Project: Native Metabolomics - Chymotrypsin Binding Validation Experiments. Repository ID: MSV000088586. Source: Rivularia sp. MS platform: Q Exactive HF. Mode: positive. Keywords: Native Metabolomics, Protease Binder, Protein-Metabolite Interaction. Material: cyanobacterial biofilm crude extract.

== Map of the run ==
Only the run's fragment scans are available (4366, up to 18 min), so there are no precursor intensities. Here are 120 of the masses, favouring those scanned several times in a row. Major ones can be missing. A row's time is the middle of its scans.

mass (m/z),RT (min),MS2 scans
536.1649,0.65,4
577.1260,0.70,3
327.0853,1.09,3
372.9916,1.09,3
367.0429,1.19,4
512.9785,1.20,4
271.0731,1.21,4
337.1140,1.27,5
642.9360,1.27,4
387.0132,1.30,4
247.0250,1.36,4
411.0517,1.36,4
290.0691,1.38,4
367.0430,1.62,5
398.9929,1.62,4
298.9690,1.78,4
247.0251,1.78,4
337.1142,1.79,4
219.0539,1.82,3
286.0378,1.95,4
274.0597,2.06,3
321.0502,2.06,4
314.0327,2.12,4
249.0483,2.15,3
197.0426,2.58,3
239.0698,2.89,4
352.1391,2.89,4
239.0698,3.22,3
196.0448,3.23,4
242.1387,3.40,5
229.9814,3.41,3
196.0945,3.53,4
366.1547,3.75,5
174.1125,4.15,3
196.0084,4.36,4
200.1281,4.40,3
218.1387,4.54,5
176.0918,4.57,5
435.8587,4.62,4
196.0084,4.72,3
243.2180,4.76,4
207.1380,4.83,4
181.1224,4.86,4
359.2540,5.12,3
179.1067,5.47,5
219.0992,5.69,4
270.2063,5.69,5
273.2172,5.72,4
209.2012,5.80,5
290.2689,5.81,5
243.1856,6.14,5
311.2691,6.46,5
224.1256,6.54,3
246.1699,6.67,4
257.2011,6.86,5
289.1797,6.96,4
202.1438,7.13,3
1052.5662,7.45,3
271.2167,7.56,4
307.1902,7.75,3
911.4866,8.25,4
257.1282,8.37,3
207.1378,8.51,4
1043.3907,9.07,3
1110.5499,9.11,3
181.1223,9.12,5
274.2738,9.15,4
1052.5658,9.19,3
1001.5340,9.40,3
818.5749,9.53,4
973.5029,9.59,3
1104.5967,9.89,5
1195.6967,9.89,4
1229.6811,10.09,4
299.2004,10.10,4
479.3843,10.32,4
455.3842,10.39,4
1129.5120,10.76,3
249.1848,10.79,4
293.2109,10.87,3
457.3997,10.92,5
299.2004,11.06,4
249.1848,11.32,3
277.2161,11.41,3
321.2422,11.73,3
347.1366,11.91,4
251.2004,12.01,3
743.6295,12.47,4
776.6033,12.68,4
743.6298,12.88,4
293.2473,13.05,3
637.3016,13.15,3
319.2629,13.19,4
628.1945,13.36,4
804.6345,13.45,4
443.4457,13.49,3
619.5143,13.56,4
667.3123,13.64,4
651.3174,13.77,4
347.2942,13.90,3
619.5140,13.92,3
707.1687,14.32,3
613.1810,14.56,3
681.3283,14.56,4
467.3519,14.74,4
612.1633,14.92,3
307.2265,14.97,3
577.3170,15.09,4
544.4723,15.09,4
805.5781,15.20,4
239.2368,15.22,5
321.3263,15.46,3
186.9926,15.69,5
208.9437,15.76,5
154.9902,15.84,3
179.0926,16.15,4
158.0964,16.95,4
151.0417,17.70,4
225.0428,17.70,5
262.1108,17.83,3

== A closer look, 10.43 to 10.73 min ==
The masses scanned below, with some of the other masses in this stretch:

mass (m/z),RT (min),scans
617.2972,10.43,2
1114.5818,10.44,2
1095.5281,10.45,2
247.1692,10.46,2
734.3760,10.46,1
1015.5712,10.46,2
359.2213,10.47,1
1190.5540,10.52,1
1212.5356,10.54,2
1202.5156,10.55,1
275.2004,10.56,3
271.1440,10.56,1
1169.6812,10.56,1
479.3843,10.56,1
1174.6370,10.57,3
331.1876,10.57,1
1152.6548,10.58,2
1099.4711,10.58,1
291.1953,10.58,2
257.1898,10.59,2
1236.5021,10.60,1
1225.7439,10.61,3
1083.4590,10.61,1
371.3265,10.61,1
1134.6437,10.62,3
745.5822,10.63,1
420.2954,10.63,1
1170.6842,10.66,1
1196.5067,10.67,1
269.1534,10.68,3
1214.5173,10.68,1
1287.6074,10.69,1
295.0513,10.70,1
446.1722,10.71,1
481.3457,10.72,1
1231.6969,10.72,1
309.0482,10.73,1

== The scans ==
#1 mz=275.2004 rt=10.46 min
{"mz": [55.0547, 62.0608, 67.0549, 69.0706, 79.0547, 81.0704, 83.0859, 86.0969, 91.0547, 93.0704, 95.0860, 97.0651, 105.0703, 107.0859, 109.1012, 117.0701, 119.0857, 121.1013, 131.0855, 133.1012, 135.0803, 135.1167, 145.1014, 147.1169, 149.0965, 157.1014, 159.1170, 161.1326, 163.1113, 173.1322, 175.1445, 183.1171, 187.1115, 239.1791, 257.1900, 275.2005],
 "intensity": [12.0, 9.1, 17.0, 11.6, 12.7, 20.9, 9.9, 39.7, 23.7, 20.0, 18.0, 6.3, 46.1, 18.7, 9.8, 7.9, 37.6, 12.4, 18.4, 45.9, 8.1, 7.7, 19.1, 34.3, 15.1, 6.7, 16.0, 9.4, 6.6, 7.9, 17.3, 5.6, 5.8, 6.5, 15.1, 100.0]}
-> [M+H-H2O]+ of FA 18:4;O, C18H28O3; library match, given at the level the spectrum supports.
Fragment ions: 55.0547 C4H7+; 67.0549 C5H7+; 69.0706 C5H9+; 79.0547 C6H7+ (C12H20O2 lost); 81.0704 C6H9+ (C12H18O2 lost); 83.0859 C6H11+ (C12H16O2 lost); 91.0547 C7H7+ (C11H20O2 lost); 93.0704 C7H9+ (C11H18O2 lost); 95.0860 C7H11+ (C11H16O2 lost); 97.0651 C6H9O+ (C12H18O lost); 105.0703 C8H9+ (C10H18O2 lost); 107.0859 C8H11+ (C10H16O2 lost); 109.1012 C8H13+ (C10H14O2 lost); 117.0701 C9H9+ (C9H18O2 lost); 119.0857 C9H11+ (C9H16O2 lost); 121.1013 C9H13+ (C9H14O2 lost); 131.0855 C10H11+ (C8H16O2 lost); 133.1012 C10H13+ (C8H14O2 lost); 135.0803 C9H11O+ (C9H16O lost); 135.1167 C10H15+ (C8H12O2 lost); 145.1014 C11H13+ (C7H14O2 lost); 147.1169 C11H15+ (C7H12O2 lost); 149.0965 C10H13O+ (C8H14O lost); 157.1014 C12H13+ (C6H14O2 lost); 159.1170 C12H15+ (C6H12O2 lost); 161.1326 C12H17+ (C6H10O2 lost); 163.1113 C11H15O+ (C7H12O lost); 173.1322 C13H17+ (C5H10O2 lost); 257.1900 C18H25O+ (H2O lost); 275.2005 C18H27O2+ (precursor)

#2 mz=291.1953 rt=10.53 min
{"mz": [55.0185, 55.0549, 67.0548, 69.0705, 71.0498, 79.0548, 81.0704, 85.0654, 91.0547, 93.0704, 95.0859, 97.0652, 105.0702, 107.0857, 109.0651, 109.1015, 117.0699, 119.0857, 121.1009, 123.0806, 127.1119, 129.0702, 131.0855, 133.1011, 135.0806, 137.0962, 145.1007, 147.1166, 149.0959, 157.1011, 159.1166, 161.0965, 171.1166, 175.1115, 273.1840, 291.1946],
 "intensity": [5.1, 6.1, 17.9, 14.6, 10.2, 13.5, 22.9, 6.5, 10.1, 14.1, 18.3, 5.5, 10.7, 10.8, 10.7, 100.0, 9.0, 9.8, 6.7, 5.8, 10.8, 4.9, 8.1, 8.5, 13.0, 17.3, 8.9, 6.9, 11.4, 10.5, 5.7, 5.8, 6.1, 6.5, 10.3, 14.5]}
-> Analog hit: FA 18:3;O2 | [M+H-H2O]+ | delta -2.0157 | -H2. Ion formula C18H27O3+. The link is tentative.
Fragment ions: 55.0185 C3H3O+; 55.0549 C4H7+; 67.0548 C5H7+; 69.0705 C5H9+; 71.0498 C4H7O+; 79.0548 C6H7+; 81.0704 C6H9+; 85.0654 C5H9O+; 91.0547 C7H7+; 93.0704 C7H9+ (C11H18O3 lost); 95.0859 C7H11+ (C11H16O3 lost); 97.0652 C6H9O+ (C12H18O2 lost); 105.0702 C8H9+ (C10H18O3 lost); 107.0857 C8H11+ (C10H16O3 lost); 109.0651 C7H9O+ (C11H18O2 lost); 109.1015 C8H13+ (C10H14O3 lost); 117.0699 C9H9+ (C9H18O3 lost); 119.0857 C9H11+ (C9H16O3 lost); 121.1009 C9H13+ (C9H14O3 lost); 123.0806 C8H11O+ (C10H16O2 lost); 129.0702 C10H9+ (C8H18O3 lost); 131.0855 C10H11+ (C8H16O3 lost); 133.1011 C10H13+ (C8H14O3 lost); 135.0806 C9H11O+ (C9H16O2 lost); 137.0962 C9H13O+ (C9H14O2 lost); 145.1007 C11H13+ (C7H14O3 lost); 147.1166 C11H15+ (C7H12O3 lost); 149.0959 C10H13O+ (C8H14O2 lost); 157.1011 C12H13+ (C6H14O3 lost); 159.1166 C12H15+ (C6H12O3 lost); 161.0965 C11H13O+ (C7H14O2 lost); 175.1115 C12H15O+ (C6H12O2 lost); 291.1946 C18H27O3+ (precursor)

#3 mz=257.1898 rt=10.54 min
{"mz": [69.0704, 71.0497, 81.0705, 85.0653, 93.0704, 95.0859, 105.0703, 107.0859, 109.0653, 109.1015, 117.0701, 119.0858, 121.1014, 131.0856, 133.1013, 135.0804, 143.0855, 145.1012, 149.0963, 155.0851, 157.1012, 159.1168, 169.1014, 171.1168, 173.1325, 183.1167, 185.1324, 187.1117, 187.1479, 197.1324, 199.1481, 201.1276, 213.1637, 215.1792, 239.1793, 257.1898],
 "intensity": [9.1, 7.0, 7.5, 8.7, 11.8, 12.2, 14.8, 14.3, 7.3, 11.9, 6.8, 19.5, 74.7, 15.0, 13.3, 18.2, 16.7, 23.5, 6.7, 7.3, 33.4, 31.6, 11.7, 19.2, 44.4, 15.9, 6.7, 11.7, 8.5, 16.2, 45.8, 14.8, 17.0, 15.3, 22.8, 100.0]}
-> Ion formula C18H25O+; adduct and structure open. Likely class: Prenol lipids.
Fragment ions: 69.0704 C5H9+ (C13H16O lost); 71.0497 C4H7O+ (C14H18 lost); 81.0705 C6H9+ (C12H16O lost); 85.0653 C5H9O+ (C13H16 lost); 93.0704 C7H9+ (C11H16O lost); 95.0859 C7H11+ (C11H14O lost); 105.0703 C8H9+ (C10H16O lost); 107.0859 C8H11+ (C10H14O lost); 109.0653 C7H9O+ (C11H16 lost); 109.1015 C8H13+ (C10H12O lost); 117.0701 C9H9+ (C9H16O lost); 119.0858 C9H11+ (C9H14O lost); 121.1014 C9H13+ (C9H12O lost); 131.0856 C10H11+ (C8H14O lost); 133.1013 C10H13+ (C8H12O lost); 135.0804 C9H11O+ (C9H14 lost); 143.0855 C11H11+ (C7H14O lost); 145.1012 C11H13+ (C7H12O lost); 149.0963 C10H13O+ (C8H12 lost); 155.0851 C12H11+ (C6H14O lost); 157.1012 C12H13+ (C6H12O lost); 159.1168 C12H15+ (C6H10O lost); 169.1014 C13H13+ (C5H12O lost); 171.1168 C13H15+ (C5H10O lost); 173.1325 C13H17+ (C5H8O lost); 183.1167 C14H15+ (C4H10O lost); 185.1324 C14H17+ (C4H8O lost); 187.1117 C13H15O+ (C5H10 lost); 187.1479 C14H19+ (C4H6O lost); 197.1324 C15H17+ (C3H8O lost); 199.1481 C15H19+ (C3H6O lost); 201.1276 C14H17O+ (C4H8 lost); 213.1637 C16H21+ (C2H4O lost); 215.1792 C16H23+ (C2H2O lost); 239.1793 C18H23+ (H2O lost); 257.1898 C18H25O+ (precursor)

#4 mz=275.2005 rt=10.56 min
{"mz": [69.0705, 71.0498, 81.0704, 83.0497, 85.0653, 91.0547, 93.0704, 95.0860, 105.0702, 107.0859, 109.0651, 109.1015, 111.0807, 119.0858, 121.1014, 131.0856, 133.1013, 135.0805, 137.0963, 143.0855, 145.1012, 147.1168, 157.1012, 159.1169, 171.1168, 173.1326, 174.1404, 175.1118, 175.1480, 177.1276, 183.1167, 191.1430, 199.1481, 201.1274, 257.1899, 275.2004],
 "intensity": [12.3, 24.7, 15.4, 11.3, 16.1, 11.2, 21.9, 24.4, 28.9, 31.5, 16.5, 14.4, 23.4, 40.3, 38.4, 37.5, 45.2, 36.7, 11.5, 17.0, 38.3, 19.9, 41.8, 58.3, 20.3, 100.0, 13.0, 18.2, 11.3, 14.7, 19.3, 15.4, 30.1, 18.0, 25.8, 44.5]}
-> Ion formula C18H27O2+; adduct and structure open. Likely class: Prenol lipids.
Fragment ions: 69.0705 C5H9+; 71.0498 C4H7O+; 81.0704 C6H9+ (C12H18O2 lost); 83.0497 C5H7O+ (C13H20O lost); 85.0653 C5H9O+ (C13H18O lost); 91.0547 C7H7+ (C11H20O2 lost); 93.0704 C7H9+ (C11H18O2 lost); 95.0860 C7H11+ (C11H16O2 lost); 105.0702 C8H9+ (C10H18O2 lost); 107.0859 C8H11+ (C10H16O2 lost); 109.0651 C7H9O+ (C11H18O lost); 109.1015 C8H13+ (C10H14O2 lost); 111.0807 C7H11O+ (C11H16O lost); 119.0858 C9H11+ (C9H16O2 lost); 121.1014 C9H13+ (C9H14O2 lost); 131.0856 C10H11+ (C8H16O2 lost); 133.1013 C10H13+ (C8H14O2 lost); 135.0805 C9H11O+ (C9H16O lost); 137.0963 C9H13O+ (C9H14O lost); 143.0855 C11H11+ (C7H16O2 lost); 145.1012 C11H13+ (C7H14O2 lost); 147.1168 C11H15+ (C7H12O2 lost); 157.1012 C12H13+ (C6H14O2 lost); 159.1169 C12H15+ (C6H12O2 lost); 171.1168 C13H15+ (C5H12O2 lost); 173.1326 C13H17+ (C5H10O2 lost); 174.1404 C13H18+•; 175.1118 C12H15O+ (C6H12O lost); 175.1480 C13H19+ (C5H8O2 lost); 177.1276 C12H17O+ (C6H10O lost); 191.1430 C13H19O+ (C5H8O lost); 199.1481 C15H19+ (C3H8O2 lost); 201.1274 C14H17O+ (C4H10O lost); 257.1899 C18H25O+ (H2O lost); 275.2004 C18H27O2+ (precursor)

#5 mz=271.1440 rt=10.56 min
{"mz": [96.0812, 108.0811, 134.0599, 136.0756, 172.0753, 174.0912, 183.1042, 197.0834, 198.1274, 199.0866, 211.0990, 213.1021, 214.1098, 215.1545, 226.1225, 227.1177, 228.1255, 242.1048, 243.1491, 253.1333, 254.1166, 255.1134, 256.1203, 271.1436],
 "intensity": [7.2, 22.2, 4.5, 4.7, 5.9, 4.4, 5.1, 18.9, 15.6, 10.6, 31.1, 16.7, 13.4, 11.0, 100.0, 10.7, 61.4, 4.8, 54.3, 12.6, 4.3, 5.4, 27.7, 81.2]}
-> Ion C16H19N2O2+, likely [M+H]+ of C16H18N2O2; structure open.
Fragment ions: 96.0812 C6H10N+ (C10H9NO2 lost); 108.0811 C7H10N+ (C9H9NO2 lost); 134.0599 C8H8NO+ (C8H11NO lost); 136.0756 C8H10NO+ (C8H9NO lost); 172.0753 C11H10NO+ (C5H9NO lost); 174.0912 C11H12NO+ (C5H7NO lost); 197.0834 C13H11NO+•; 198.1274 C14H16N+ (C2H3NO2 lost); 199.0866 C12H11N2O+ (C4H8O lost); 211.0990 C14H13NO+•; 213.1021 C13H13N2O+ (C3H6O lost); 214.1098 C13H14N2O+•; 215.1545 C14H19N2+ (C2O2 lost); 226.1225 C15H16NO+ (CH3NO lost); 227.1177 C14H15N2O+ (C2H4O lost); 228.1255 C14H16N2O+•; 243.1491 C15H19N2O+ (CO lost); 253.1333 C16H17N2O+ (H2O lost); 255.1134 C15H15N2O2+ (CH4 lost); 256.1203 C15H16N2O2+•; 271.1436 C16H19N2O2+ (precursor)

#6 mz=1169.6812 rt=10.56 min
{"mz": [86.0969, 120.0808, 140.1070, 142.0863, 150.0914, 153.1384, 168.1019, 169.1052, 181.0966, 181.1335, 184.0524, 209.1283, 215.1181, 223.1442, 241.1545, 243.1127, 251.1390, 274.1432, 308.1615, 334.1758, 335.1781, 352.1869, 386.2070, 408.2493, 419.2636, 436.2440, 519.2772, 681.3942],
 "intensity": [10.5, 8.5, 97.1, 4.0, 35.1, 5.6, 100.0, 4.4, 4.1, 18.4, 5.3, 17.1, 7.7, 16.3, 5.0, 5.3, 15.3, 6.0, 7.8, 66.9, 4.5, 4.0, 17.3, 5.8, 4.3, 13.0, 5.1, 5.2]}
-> Small ions: 150.0914 C9H12NO+, 140.1070 C8H14NO+, 120.0808 C8H10N+, 86.0969 C5H12N+. No confident formula. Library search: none.

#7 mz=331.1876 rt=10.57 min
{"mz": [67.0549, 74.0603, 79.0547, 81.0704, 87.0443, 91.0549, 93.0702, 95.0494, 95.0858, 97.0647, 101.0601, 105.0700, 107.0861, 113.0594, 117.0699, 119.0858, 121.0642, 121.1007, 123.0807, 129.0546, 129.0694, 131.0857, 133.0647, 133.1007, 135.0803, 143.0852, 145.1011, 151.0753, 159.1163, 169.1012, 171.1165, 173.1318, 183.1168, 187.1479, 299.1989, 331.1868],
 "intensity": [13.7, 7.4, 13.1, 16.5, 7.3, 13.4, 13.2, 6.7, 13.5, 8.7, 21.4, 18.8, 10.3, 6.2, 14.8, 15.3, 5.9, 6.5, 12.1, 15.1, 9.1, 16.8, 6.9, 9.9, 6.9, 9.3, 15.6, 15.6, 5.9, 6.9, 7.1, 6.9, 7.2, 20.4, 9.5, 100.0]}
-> Best ion formula, uncertain: C18H28NaO4+. The call may need more than this one scan.
Fragment ions: 67.0549 C5H7+; 79.0547 C6H7+; 81.0704 C6H9+; 87.0443 C4H7O2+; 91.0549 C7H7+; 93.0702 C7H9+; 95.0494 C6H7O+; 95.0858 C7H11+; 97.0647 C6H9O+; 101.0601 C5H9O2+; 105.0700 C8H9+; 107.0861 C8H11+; 113.0594 C6H9O2+; 117.0699 C9H9+; 119.0858 C9H11+; 121.0642 C8H9O+; 121.1007 C9H13+; 123.0807 C8H11O+; 129.0546 C6H9O3+; 129.0694 C10H9+; 131.0857 C10H11+; 133.0647 C9H9O+ (C9H19NaO3 lost); 133.1007 C10H13+ (C8H15NaO4 lost); 135.0803 C9H11O+ (C9H17NaO3 lost); 143.0852 C11H11+; 145.1011 C11H13+ (C7H15NaO4 lost); 151.0753 C9H11O2+ (C9H17NaO2 lost); 159.1163 C12H15+ (C6H13NaO4 lost); 169.1012 C13H13+; 171.1165 C13H15+; 187.1479 C14H19+ (C4H9NaO4 lost); 331.1868 C18H28NaO4+ (precursor)

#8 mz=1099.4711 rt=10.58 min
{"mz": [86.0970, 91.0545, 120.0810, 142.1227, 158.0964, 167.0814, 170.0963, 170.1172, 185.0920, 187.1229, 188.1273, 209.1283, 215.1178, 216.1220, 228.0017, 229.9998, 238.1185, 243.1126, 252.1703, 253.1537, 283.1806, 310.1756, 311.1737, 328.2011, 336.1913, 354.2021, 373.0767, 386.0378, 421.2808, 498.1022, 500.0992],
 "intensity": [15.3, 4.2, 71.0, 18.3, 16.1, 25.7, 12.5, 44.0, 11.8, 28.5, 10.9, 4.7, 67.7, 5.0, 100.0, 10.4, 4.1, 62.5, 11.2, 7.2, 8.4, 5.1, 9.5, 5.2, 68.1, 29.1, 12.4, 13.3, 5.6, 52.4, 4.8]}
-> Small ions: 158.0964 C11H12N+, 142.1227 C8H16NO+, 120.0810 C8H10N+, 86.0970 C5H12N+. Possible markers: 120.0810 (phenylalanine immonium), 86.0970 (leucine or isoleucine immonium). No confident formula. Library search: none.

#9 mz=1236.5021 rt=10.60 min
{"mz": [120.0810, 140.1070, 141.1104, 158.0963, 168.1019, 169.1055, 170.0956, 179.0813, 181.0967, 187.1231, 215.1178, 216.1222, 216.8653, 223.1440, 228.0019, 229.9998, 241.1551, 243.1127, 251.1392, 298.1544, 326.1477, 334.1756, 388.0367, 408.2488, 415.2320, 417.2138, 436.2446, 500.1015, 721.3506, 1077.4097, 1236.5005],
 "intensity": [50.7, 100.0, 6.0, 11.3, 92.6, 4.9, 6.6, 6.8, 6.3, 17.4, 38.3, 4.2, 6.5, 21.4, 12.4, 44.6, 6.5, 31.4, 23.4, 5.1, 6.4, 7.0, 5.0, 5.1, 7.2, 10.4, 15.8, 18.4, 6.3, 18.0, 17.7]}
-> Small ions: 140.1070 C8H14NO+, 120.0810 C8H10N+. Possible markers: 120.0810 (phenylalanine immonium). No confident formula. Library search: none.

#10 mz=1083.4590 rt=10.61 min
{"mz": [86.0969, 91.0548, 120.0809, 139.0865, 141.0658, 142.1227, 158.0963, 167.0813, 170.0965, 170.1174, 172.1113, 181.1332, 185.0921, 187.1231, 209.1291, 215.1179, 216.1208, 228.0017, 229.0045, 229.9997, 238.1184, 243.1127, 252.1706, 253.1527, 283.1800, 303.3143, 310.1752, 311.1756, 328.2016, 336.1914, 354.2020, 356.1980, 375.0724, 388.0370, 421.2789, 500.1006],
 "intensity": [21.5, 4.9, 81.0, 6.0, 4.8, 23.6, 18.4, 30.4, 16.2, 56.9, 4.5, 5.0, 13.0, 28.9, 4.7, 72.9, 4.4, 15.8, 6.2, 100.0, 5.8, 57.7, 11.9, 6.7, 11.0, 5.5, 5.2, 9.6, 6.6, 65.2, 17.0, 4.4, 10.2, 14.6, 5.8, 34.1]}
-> Small ions: 170.0965 C12H12N+, 142.1227 C8H16NO+, 139.0865 C7H11N2O+, 120.0809 C8H10N+, 86.0969 C5H12N+. Possible markers: 120.0809 (phenylalanine immonium), 86.0969 (leucine or isoleucine immonium). No confident formula. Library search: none.

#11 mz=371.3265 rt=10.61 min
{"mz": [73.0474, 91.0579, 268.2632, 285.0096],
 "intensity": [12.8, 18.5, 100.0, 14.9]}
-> Ion formula C21H43N2O3+; adduct and structure open.
Fragment ions: 268.2632 C17H34NO+ (C4H9NO2 lost)

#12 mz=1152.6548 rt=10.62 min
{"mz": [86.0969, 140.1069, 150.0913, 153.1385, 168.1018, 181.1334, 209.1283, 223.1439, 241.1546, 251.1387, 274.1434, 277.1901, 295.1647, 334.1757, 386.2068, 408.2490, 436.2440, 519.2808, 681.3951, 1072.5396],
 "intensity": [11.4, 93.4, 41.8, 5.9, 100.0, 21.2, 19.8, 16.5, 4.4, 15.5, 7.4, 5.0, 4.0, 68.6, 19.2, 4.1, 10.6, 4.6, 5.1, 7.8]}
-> Small ions: 153.1385 C9H17N2+, 150.0913 C9H12NO+, 140.1069 C8H14NO+, 86.0969 C5H12N+. No confident formula. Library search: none.

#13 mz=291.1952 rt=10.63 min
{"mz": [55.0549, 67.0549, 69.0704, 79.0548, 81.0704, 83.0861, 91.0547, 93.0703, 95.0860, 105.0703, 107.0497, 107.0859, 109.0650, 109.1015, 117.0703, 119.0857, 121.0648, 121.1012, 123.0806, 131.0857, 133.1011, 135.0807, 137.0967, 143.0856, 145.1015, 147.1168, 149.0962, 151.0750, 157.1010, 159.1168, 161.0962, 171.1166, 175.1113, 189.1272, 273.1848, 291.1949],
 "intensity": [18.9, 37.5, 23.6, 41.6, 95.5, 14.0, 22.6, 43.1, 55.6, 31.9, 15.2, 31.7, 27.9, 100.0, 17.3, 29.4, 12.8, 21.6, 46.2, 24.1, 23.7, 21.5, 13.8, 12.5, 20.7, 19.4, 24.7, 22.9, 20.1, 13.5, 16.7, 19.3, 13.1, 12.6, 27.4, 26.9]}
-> Ion formula C18H27O3+; adduct and structure open.
Fragment ions: 55.0549 C4H7+; 67.0549 C5H7+; 69.0704 C5H9+; 79.0548 C6H7+; 81.0704 C6H9+; 83.0861 C6H11+; 91.0547 C7H7+; 93.0703 C7H9+ (C11H18O3 lost); 95.0860 C7H11+ (C11H16O3 lost); 105.0703 C8H9+ (C10H18O3 lost); 107.0497 C7H7O+ (C11H20O2 lost); 107.0859 C8H11+ (C10H16O3 lost); 109.0650 C7H9O+ (C11H18O2 lost); 109.1015 C8H13+ (C10H14O3 lost); 117.0703 C9H9+ (C9H18O3 lost); 119.0857 C9H11+ (C9H16O3 lost); 121.0648 C8H9O+ (C10H18O2 lost); 121.1012 C9H13+ (C9H14O3 lost); 123.0806 C8H11O+ (C10H16O2 lost); 131.0857 C10H11+ (C8H16O3 lost); 133.1011 C10H13+ (C8H14O3 lost); 135.0807 C9H11O+ (C9H16O2 lost); 137.0967 C9H13O+ (C9H14O2 lost); 143.0856 C11H11+ (C7H16O3 lost); 145.1015 C11H13+ (C7H14O3 lost); 147.1168 C11H15+ (C7H12O3 lost); 149.0962 C10H13O+ (C8H14O2 lost); 151.0750 C9H11O2+ (C9H16O lost); 157.1010 C12H13+ (C6H14O3 lost); 159.1168 C12H15+ (C6H12O3 lost); 161.0962 C11H13O+ (C7H14O2 lost); 171.1166 C13H15+ (C5H12O3 lost); 175.1113 C12H15O+ (C6H12O2 lost); 189.1272 C13H17O+ (C5H10O2 lost); 273.1848 C18H25O2+ (H2O lost); 291.1949 C18H27O3+ (precursor)

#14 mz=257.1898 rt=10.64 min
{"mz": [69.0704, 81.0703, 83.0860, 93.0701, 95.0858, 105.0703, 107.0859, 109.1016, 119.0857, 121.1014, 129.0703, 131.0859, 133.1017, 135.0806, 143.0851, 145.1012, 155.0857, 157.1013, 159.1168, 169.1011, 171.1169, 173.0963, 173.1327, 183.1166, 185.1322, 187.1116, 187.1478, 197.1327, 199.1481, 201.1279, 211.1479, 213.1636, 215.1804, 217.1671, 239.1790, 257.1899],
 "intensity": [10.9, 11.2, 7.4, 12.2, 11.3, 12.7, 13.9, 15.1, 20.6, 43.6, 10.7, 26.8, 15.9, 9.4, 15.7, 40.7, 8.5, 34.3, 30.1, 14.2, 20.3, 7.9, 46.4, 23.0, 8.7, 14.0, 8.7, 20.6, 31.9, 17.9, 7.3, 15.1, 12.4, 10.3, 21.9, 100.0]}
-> Ion formula C18H25O+; adduct and structure open.
Fragment ions: 69.0704 C5H9+ (C13H16O lost); 81.0703 C6H9+ (C12H16O lost); 83.0860 C6H11+ (C12H14O lost); 93.0701 C7H9+ (C11H16O lost); 95.0858 C7H11+ (C11H14O lost); 105.0703 C8H9+ (C10H16O lost); 107.0859 C8H11+ (C10H14O lost); 109.1016 C8H13+ (C10H12O lost); 119.0857 C9H11+ (C9H14O lost); 121.1014 C9H13+ (C9H12O lost); 129.0703 C10H9+ (C8H16O lost); 131.0859 C10H11+ (C8H14O lost); 133.1017 C10H13+ (C8H12O lost); 135.0806 C9H11O+ (C9H14 lost); 143.0851 C11H11+ (C7H14O lost); 145.1012 C11H13+ (C7H12O lost); 155.0857 C12H11+ (C6H14O lost); 157.1013 C12H13+ (C6H12O lost); 159.1168 C12H15+ (C6H10O lost); 169.1011 C13H13+ (C5H12O lost); 171.1169 C13H15+ (C5H10O lost); 173.0963 C12H13O+ (C6H12 lost); 173.1327 C13H17+ (C5H8O lost); 183.1166 C14H15+ (C4H10O lost); 185.1322 C14H17+ (C4H8O lost); 187.1116 C13H15O+ (C5H10 lost); 187.1478 C14H19+ (C4H6O lost); 197.1327 C15H17+ (C3H8O lost); 199.1481 C15H19+ (C3H6O lost); 201.1279 C14H17O+ (C4H8 lost); 211.1479 C16H19+ (C2H6O lost); 213.1636 C16H21+ (C2H4O lost); 215.1804 C16H23+ (C2H2O lost); 257.1899 C18H25O+ (precursor)

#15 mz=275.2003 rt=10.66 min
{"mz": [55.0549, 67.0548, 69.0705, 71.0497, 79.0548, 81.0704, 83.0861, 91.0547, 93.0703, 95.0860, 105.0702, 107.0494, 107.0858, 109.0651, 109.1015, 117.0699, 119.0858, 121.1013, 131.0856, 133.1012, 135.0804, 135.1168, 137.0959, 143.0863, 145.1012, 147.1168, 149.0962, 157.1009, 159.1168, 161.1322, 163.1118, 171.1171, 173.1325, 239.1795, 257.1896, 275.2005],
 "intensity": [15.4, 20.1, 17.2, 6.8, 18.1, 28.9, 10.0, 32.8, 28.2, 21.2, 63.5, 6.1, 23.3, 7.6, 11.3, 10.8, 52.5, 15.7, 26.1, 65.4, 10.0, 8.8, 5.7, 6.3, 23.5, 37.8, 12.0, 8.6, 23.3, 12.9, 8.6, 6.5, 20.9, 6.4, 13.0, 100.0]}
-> Ion formula C18H27O2+; adduct and structure open. Likely class: Fatty Acyls.
Fragment ions: 55.0549 C4H7+; 67.0548 C5H7+; 69.0705 C5H9+; 71.0497 C4H7O+; 79.0548 C6H7+ (C12H20O2 lost); 81.0704 C6H9+ (C12H18O2 lost); 83.0861 C6H11+ (C12H16O2 lost); 91.0547 C7H7+ (C11H20O2 lost); 93.0703 C7H9+ (C11H18O2 lost); 95.0860 C7H11+ (C11H16O2 lost); 105.0702 C8H9+ (C10H18O2 lost); 107.0494 C7H7O+ (C11H20O lost); 107.0858 C8H11+ (C10H16O2 lost); 109.0651 C7H9O+ (C11H18O lost); 109.1015 C8H13+ (C10H14O2 lost); 117.0699 C9H9+ (C9H18O2 lost); 119.0858 C9H11+ (C9H16O2 lost); 121.1013 C9H13+ (C9H14O2 lost); 131.0856 C10H11+ (C8H16O2 lost); 133.1012 C10H13+ (C8H14O2 lost); 135.0804 C9H11O+ (C9H16O lost); 135.1168 C10H15+ (C8H12O2 lost); 137.0959 C9H13O+ (C9H14O lost); 143.0863 C11H11+ (C7H16O2 lost); 145.1012 C11H13+ (C7H14O2 lost); 147.1168 C11H15+ (C7H12O2 lost); 149.0962 C10H13O+ (C8H14O lost); 157.1009 C12H13+ (C6H14O2 lost); 159.1168 C12H15+ (C6H12O2 lost); 161.1322 C12H17+ (C6H10O2 lost); 163.1118 C11H15O+ (C7H12O lost); 171.1171 C13H15+ (C5H12O2 lost); 173.1325 C13H17+ (C5H10O2 lost); 239.1795 C18H23+ (2 H2O lost); 275.2005 C18H27O2+ (precursor)

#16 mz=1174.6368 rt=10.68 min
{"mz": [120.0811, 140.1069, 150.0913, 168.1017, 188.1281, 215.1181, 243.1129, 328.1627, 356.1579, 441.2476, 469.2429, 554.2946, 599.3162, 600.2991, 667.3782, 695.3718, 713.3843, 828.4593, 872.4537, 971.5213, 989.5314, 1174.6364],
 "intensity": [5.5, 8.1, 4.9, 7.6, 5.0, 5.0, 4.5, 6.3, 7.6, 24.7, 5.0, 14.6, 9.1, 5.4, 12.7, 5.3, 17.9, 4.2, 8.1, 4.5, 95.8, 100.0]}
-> Small ions: 150.0913 C9H12NO+, 140.1069 C8H14NO+, 120.0811 C8H10N+. No confident formula. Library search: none.

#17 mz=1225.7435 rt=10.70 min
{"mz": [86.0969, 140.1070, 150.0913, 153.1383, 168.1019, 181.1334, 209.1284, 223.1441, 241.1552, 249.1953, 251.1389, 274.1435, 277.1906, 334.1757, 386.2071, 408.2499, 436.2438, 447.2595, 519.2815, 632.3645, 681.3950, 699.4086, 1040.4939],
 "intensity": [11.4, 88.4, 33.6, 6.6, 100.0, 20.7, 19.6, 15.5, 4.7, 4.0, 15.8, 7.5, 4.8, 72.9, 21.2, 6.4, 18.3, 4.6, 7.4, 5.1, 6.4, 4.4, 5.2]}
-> Small ions: 150.0913 C9H12NO+, 140.1070 C8H14NO+, 86.0969 C5H12N+. No confident formula. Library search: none.

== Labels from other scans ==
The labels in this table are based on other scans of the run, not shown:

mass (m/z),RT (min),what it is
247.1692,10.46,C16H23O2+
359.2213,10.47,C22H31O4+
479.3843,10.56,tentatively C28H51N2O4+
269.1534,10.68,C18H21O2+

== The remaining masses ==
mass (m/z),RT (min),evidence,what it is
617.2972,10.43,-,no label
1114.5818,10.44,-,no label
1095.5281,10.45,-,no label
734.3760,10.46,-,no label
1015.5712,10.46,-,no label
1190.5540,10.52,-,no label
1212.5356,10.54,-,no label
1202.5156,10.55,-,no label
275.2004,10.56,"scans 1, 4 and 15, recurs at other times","putatively FA 18:4;O, C18H28O3 [M+H-H2O]+ (perhaps background, or a peak's tail)"
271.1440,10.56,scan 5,probably C16H18N2O2 [M+H]+
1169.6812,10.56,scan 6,no label
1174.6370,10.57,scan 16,no label
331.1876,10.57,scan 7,tentatively C18H28NaO4+
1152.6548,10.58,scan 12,no label
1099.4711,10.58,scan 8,no label
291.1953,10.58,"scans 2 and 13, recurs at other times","C18H27O3+ (perhaps background, or a peak's tail)"
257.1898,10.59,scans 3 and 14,C18H25O+
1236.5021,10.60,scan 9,no label
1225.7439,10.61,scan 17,no label
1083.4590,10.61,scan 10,no label
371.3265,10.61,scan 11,C21H43N2O3+
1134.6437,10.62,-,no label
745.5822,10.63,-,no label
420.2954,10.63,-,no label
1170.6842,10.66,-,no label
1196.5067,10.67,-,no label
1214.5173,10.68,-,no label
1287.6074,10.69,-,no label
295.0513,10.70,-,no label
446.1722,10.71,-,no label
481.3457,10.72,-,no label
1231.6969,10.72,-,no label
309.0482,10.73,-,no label